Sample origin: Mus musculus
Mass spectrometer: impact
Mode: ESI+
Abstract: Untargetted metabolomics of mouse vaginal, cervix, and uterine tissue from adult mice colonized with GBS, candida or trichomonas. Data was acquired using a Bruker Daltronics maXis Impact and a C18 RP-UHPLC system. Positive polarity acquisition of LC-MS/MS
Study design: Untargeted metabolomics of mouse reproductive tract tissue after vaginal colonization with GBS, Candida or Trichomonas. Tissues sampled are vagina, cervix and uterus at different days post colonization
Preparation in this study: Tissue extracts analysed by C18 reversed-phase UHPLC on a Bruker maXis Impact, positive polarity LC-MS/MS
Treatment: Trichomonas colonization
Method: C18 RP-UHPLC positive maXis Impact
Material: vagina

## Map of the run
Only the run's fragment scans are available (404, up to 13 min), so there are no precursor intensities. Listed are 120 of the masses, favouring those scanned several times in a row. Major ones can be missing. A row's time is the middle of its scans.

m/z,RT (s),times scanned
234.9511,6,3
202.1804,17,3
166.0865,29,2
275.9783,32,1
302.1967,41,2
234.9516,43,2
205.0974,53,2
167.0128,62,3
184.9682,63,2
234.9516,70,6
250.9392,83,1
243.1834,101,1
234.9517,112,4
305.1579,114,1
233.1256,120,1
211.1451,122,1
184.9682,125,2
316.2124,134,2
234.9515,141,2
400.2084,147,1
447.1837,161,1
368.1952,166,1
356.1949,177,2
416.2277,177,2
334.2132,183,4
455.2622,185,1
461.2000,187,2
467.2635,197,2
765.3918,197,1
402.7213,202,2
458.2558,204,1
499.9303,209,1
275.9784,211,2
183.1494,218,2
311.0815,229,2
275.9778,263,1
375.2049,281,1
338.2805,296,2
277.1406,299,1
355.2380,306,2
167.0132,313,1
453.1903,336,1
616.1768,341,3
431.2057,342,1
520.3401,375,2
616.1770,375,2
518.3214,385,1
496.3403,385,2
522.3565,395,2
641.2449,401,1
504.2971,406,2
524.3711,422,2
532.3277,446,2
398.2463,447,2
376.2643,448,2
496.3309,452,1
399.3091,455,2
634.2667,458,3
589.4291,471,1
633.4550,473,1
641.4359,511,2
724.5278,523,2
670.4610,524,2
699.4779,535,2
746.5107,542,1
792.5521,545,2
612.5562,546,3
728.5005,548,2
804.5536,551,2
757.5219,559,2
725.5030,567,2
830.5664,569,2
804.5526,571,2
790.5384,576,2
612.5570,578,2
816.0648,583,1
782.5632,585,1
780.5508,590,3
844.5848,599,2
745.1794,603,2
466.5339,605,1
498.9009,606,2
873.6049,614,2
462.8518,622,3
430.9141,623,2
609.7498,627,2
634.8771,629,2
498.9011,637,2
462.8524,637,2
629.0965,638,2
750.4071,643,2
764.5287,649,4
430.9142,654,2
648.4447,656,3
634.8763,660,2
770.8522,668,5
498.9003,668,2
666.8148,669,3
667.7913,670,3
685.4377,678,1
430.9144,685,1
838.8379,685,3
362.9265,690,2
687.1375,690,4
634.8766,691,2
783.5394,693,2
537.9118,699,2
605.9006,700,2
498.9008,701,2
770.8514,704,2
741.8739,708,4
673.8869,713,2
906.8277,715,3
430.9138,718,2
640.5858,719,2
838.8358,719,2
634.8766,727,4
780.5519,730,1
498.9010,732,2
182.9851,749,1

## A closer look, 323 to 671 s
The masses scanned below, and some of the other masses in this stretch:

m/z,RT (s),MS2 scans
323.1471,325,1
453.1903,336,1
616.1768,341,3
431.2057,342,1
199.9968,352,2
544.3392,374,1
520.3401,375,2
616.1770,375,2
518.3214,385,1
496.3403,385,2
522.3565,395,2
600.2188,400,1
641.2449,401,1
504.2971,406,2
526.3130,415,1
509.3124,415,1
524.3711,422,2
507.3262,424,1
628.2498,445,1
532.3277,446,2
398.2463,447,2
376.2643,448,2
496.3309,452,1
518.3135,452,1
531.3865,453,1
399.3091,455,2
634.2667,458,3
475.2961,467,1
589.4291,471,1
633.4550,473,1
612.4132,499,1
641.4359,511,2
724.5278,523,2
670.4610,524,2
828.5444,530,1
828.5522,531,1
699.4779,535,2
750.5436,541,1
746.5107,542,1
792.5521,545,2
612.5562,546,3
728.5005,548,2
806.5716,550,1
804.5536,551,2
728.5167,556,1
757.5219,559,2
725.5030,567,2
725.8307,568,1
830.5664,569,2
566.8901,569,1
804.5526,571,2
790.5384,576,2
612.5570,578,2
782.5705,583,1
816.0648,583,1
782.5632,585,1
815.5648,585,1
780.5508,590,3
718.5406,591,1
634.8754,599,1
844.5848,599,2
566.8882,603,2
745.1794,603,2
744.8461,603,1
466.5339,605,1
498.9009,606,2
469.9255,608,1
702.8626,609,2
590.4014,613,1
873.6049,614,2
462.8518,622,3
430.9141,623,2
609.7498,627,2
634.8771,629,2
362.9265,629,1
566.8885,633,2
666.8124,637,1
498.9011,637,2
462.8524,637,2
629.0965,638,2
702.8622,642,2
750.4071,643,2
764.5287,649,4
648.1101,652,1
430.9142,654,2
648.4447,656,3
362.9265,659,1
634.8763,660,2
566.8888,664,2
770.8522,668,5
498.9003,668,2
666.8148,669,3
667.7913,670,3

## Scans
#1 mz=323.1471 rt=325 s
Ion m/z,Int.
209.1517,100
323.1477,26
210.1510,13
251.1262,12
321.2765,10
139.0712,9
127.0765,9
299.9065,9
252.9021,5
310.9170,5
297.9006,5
Ion formula probably C15H24NaO6+. This scan alone may not settle the call. Confidence 0.90.

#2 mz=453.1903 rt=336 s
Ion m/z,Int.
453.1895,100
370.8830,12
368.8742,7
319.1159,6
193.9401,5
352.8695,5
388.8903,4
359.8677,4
Ion formula probably C24H30NaO7+. This scan alone may not settle the call.

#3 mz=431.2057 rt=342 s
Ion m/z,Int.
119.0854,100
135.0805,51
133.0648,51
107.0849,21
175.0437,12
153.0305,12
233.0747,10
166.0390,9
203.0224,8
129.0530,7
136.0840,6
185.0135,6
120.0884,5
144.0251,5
Likely formula C24H30O7 ([M+H]+, ion C24H31O7+). Confidence 0.84.

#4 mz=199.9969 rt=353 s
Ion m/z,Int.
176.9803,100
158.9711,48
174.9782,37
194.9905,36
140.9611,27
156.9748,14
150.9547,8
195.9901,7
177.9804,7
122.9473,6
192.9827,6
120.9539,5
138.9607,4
Likely inorganic or metal-containing ion. Confidence 0.80.

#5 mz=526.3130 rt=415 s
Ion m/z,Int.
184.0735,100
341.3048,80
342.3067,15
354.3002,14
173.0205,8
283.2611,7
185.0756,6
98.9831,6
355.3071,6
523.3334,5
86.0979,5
Tentatively the lipid LPS 18:0 (C24H48NO9P, [M+H]+). Confidence 0.56.

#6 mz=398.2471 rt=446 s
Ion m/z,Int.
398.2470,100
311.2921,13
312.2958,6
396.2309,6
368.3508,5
The ion is C26H33NNaO+. Another ion of the same compound would help confirm this.

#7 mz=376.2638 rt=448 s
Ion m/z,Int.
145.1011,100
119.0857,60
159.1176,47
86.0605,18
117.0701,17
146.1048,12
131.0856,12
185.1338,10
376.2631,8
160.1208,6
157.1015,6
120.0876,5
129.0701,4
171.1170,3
Ion formula probably C26H34NO+. Confidence 0.58.

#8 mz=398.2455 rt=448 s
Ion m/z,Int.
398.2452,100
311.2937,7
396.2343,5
The ion is C26H33NNaO+. Another ion of the same compound would help confirm this.

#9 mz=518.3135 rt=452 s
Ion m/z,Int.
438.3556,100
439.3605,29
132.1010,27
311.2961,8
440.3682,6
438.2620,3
Neutral losses: SO3 to 438.3556. Likely formula C24H49NO7S ([M+Na]+, ion C24H49NNaO7S+). Confidence 0.89.
Structure candidates for C24H49NO7S [M+Na]+, most likely first: CCCCCCCCCCCCCCCCCC(=O)OCCN(CCO)CCOS(=O)(=O)O (in silico) 21%; other 79%

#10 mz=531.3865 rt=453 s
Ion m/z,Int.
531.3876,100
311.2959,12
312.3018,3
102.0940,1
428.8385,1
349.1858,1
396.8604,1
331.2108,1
Ion formula probably C27H56NaO8+. Another ion of the same compound would help confirm this. Confidence 0.74.

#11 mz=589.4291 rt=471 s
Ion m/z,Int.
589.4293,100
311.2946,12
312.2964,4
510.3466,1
Ion formula probably C32H61O9+. This scan alone may not settle the call. Confidence 0.60.
Structure candidates for C32H62O10 [M+H-H2O]+, most likely first: polysorbate 60, CCCCCCCCCCCCCCCCCC(=O)OCCOCC(OCCO)C1OCC(OCCO)C1OCCO 18%; other 82%

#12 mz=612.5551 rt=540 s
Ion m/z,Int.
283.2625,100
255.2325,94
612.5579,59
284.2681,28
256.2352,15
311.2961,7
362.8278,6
Formula candidates: C37H74NO5+, score 0.62. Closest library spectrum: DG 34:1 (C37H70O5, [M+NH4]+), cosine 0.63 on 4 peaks; too weak to name it.

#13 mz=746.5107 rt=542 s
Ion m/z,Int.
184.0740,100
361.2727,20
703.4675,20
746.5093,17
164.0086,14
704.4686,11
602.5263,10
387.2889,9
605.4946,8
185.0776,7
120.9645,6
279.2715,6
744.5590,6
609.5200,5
Ion formula probably C41H74NNaO7P+. Confidence 0.59.

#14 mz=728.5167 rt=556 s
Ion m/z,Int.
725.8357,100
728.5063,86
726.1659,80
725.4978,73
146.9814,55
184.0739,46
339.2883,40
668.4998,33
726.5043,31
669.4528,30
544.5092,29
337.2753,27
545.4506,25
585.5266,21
Ion formula probably C38H76NNaO8P+. This scan alone may not settle the call. Confidence 0.78.

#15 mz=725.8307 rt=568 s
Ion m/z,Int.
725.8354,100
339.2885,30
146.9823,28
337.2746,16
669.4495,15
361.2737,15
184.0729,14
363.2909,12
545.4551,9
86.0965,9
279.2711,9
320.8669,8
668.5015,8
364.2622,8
No annotation.

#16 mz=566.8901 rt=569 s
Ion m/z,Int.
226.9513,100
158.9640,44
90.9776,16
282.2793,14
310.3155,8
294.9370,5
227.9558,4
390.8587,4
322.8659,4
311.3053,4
Likely salt cluster ion. Confidence 0.82.

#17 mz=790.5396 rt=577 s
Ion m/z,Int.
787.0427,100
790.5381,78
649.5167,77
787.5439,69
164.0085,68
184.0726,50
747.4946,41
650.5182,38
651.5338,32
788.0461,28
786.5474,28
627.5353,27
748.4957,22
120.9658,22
Neutral losses: C3H6 to 748.4957, C2H8NO4P to 649.5167. Ion formula probably C45H77NO8P+. This scan alone may not settle the call.

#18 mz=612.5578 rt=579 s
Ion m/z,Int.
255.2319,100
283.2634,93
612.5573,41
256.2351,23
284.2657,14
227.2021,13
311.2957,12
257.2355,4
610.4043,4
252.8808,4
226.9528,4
Likely formula C37H74NO5 ([M]+, ion C37H74NO5+). This scan alone may not settle the call. Confidence 0.79.
Structure candidates for C37H74NO5 [M]+, most likely first: CCCCCCCCCCCCCCCC(=O)OCC[N+](C)(CCO)CCOC(=O)CCCCCCCCCCCCC (in silico) 15%; other 85%

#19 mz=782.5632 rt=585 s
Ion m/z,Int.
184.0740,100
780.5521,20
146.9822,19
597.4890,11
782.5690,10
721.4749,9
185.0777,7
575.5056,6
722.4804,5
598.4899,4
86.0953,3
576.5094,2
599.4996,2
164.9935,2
Ion formula probably C44H81NO8P+. Confidence 0.70.

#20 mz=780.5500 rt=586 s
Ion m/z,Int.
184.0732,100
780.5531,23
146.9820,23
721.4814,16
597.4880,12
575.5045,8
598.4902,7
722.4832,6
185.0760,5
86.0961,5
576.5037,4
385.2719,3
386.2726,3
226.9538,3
Ion formula probably C42H80NNaO8P+. Confidence 0.62.

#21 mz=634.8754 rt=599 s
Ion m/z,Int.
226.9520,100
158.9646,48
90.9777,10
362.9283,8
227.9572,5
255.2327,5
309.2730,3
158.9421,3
Likely salt cluster ion. Confidence 0.80.

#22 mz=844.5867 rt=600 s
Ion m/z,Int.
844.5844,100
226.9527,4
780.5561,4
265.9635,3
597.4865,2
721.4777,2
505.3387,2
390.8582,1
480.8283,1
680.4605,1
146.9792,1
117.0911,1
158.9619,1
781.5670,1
Ion formula probably C49H83NO8P+. This scan alone may not settle the call.

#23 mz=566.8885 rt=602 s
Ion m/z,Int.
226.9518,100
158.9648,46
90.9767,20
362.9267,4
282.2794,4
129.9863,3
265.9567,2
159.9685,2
Likely salt cluster ion. Confidence 0.80.

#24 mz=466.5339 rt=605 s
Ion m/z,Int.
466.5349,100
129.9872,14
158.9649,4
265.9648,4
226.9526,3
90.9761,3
Likely inorganic or metal-containing ion. Confidence 0.80.

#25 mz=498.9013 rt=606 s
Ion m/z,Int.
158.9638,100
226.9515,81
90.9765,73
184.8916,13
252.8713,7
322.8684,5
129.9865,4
Likely salt cluster ion. Confidence 0.96.

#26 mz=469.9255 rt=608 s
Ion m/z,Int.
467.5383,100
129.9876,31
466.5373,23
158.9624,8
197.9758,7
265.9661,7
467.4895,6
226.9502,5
Likely inorganic or metal-containing ion. Confidence 0.80.

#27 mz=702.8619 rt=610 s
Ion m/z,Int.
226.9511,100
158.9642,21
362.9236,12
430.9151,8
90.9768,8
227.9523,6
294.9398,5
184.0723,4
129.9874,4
Likely salt cluster ion. This scan alone may not settle the call. Confidence 0.77.

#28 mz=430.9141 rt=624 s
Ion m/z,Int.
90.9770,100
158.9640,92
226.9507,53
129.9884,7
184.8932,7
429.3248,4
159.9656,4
Likely salt cluster ion. Confidence 0.80.

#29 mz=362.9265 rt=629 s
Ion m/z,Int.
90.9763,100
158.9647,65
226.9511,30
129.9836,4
Likely salt cluster ion. Confidence 0.80.

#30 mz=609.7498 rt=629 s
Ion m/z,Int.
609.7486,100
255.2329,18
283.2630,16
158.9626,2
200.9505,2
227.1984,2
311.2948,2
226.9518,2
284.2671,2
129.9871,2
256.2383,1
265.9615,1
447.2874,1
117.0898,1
Likely inorganic or metal-containing ion. This scan alone may not settle the call. Confidence 0.78.

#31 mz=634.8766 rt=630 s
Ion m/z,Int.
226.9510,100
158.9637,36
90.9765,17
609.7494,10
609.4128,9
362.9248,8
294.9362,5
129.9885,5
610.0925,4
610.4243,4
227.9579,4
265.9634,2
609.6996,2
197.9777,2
Likely salt cluster ion. Confidence 0.80.

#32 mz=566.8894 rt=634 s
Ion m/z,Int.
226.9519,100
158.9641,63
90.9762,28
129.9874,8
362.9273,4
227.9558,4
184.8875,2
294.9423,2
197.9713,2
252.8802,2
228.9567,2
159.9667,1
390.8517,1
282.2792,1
Likely salt cluster ion. Confidence 0.80.

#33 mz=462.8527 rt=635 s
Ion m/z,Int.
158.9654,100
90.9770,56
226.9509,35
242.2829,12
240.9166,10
Reads as salt cluster ion (C4H8O10Cl2Na6K+). Confidence 0.87.

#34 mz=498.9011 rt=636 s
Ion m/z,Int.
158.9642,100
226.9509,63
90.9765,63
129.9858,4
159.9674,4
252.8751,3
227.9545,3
Likely salt cluster ion. Confidence 0.96.

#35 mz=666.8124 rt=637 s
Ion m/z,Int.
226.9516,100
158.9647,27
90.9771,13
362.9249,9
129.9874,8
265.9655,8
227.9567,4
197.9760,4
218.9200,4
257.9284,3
Likely inorganic or metal-containing ion. Confidence 0.80.

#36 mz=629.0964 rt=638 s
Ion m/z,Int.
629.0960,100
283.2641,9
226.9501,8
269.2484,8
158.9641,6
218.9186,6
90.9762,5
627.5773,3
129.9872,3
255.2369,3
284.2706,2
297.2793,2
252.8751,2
Likely inorganic or metal-containing ion. Confidence 0.80.

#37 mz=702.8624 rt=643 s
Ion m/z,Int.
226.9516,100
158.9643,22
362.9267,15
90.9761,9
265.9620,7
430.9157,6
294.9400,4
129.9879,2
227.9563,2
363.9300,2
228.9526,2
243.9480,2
Likely salt cluster ion. This scan alone may not settle the call. Confidence 0.69.

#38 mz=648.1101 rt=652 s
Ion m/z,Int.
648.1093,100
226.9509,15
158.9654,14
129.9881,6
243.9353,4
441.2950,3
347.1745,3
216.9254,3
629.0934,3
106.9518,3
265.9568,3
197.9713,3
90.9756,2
Likely inorganic or metal-containing ion. Confidence 0.80.

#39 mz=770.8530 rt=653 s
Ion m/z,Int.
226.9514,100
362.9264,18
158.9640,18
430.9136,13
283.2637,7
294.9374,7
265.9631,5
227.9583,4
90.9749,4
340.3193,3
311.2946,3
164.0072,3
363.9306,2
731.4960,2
Likely salt cluster ion. This scan alone may not settle the call. Confidence 0.88.

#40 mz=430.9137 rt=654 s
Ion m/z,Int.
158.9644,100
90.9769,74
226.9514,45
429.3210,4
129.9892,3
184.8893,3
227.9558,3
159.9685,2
Likely salt cluster ion. Confidence 0.80.

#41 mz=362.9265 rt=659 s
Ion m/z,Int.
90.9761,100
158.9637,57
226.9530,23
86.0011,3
Likely salt cluster ion. Confidence 0.80.

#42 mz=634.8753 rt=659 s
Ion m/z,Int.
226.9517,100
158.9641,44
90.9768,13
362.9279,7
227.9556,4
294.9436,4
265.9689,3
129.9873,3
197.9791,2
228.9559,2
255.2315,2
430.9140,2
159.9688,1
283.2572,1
Likely salt cluster ion. Confidence 0.80.

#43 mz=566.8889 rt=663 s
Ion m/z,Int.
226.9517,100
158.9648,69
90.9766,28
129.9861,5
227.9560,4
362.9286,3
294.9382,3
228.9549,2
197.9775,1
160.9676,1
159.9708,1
Likely salt cluster ion. Confidence 0.80.

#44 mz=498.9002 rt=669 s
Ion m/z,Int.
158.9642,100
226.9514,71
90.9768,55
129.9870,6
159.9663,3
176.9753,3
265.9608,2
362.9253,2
Likely salt cluster ion. Confidence 0.96.

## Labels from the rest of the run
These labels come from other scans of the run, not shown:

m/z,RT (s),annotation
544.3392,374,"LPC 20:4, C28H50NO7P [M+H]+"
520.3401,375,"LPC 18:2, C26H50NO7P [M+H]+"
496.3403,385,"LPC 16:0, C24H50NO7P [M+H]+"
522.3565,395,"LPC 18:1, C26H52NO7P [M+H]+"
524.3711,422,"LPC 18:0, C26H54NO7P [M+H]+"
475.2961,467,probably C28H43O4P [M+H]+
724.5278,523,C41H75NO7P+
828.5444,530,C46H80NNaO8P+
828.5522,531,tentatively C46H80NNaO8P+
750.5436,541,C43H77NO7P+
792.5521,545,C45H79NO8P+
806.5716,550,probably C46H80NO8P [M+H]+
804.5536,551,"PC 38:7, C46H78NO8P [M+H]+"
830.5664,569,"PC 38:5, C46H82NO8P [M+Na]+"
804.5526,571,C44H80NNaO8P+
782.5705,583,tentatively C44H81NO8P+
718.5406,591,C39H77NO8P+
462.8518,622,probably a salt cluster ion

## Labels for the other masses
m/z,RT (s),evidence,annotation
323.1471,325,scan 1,tentatively C15H24NaO6+
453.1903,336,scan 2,tentatively C24H30NaO7+
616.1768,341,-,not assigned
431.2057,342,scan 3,probably C24H30O7 [M+H]+
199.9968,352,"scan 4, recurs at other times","probably an inorganic or metal-containing ion (perhaps background, or a peak's tail)"
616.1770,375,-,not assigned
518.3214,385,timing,probably [M+Na]+ of the molecule that gives 496.3403 (LPC 16:0)
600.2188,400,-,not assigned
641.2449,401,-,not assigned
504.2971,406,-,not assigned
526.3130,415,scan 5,"tentatively LPS 18:0, C24H48NO9P [M+H]+"
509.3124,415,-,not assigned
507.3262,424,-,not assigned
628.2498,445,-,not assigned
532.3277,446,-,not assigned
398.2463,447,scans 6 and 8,probably C26H33NNaO+
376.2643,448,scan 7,tentatively C26H34NO+
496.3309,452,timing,probably [M+H]+ of the molecule that gives 518.3135 (C24H49NO7S)
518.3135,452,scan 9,probably C24H49NO7S [M+Na]+
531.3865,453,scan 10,tentatively C27H56NaO8+
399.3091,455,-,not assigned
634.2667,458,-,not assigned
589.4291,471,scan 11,tentatively C32H61O9+
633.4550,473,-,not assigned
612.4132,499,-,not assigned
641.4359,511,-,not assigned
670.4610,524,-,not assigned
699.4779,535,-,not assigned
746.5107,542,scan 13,tentatively C41H74NNaO7P+
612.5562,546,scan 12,not assigned
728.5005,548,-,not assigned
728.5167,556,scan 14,tentatively C38H76NNaO8P+
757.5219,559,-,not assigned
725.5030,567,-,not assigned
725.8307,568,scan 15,not assigned
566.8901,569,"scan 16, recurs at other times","probably a salt cluster ion (perhaps background, or a peak's tail)"
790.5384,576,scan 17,tentatively C45H77NO8P+
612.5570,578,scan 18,probably C37H74NO5 [M]+
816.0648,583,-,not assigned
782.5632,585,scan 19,tentatively C44H81NO8P+
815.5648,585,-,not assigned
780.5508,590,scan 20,tentatively C42H80NNaO8P+
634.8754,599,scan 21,probably a salt cluster ion
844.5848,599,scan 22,tentatively C49H83NO8P+
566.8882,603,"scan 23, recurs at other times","probably a salt cluster ion (perhaps background, or a peak's tail)"
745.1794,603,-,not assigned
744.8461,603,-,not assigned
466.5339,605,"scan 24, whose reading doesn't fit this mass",not assigned
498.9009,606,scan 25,probably a salt cluster ion
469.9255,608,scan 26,probably an inorganic or metal-containing ion
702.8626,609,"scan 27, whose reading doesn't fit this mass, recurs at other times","not assigned (perhaps background, or a peak's tail)"
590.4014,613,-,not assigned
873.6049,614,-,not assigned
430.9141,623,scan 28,probably a salt cluster ion
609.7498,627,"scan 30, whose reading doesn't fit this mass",not assigned
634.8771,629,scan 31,probably a salt cluster ion
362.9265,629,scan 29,probably a salt cluster ion
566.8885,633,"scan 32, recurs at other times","probably a salt cluster ion (perhaps background, or a peak's tail)"
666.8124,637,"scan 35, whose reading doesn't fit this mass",not assigned
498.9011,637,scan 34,probably a salt cluster ion
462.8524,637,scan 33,probably a salt cluster ion
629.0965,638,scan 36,probably an inorganic or metal-containing ion
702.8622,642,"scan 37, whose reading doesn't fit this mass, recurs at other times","not assigned (perhaps background, or a peak's tail)"
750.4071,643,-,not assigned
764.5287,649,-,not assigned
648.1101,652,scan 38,probably an inorganic or metal-containing ion
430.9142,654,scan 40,probably a salt cluster ion
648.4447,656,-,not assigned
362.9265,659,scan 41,probably a salt cluster ion
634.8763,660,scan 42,probably a salt cluster ion
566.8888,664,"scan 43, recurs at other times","probably a salt cluster ion (perhaps background, or a peak's tail)"
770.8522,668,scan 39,probably a salt cluster ion
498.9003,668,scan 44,probably a salt cluster ion
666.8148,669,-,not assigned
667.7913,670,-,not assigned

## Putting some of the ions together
- At 385 s, 2 masses probably come from one molecule, LPC 16:0 (C24H50NO7P): 496.3403 [M+H]+ and 518.3214 [M+Na]+.
- At 452 s, 2 masses probably come from one molecule, C24H49NO7S: 518.3135 [M+Na]+ and 496.3309 [M+H]+.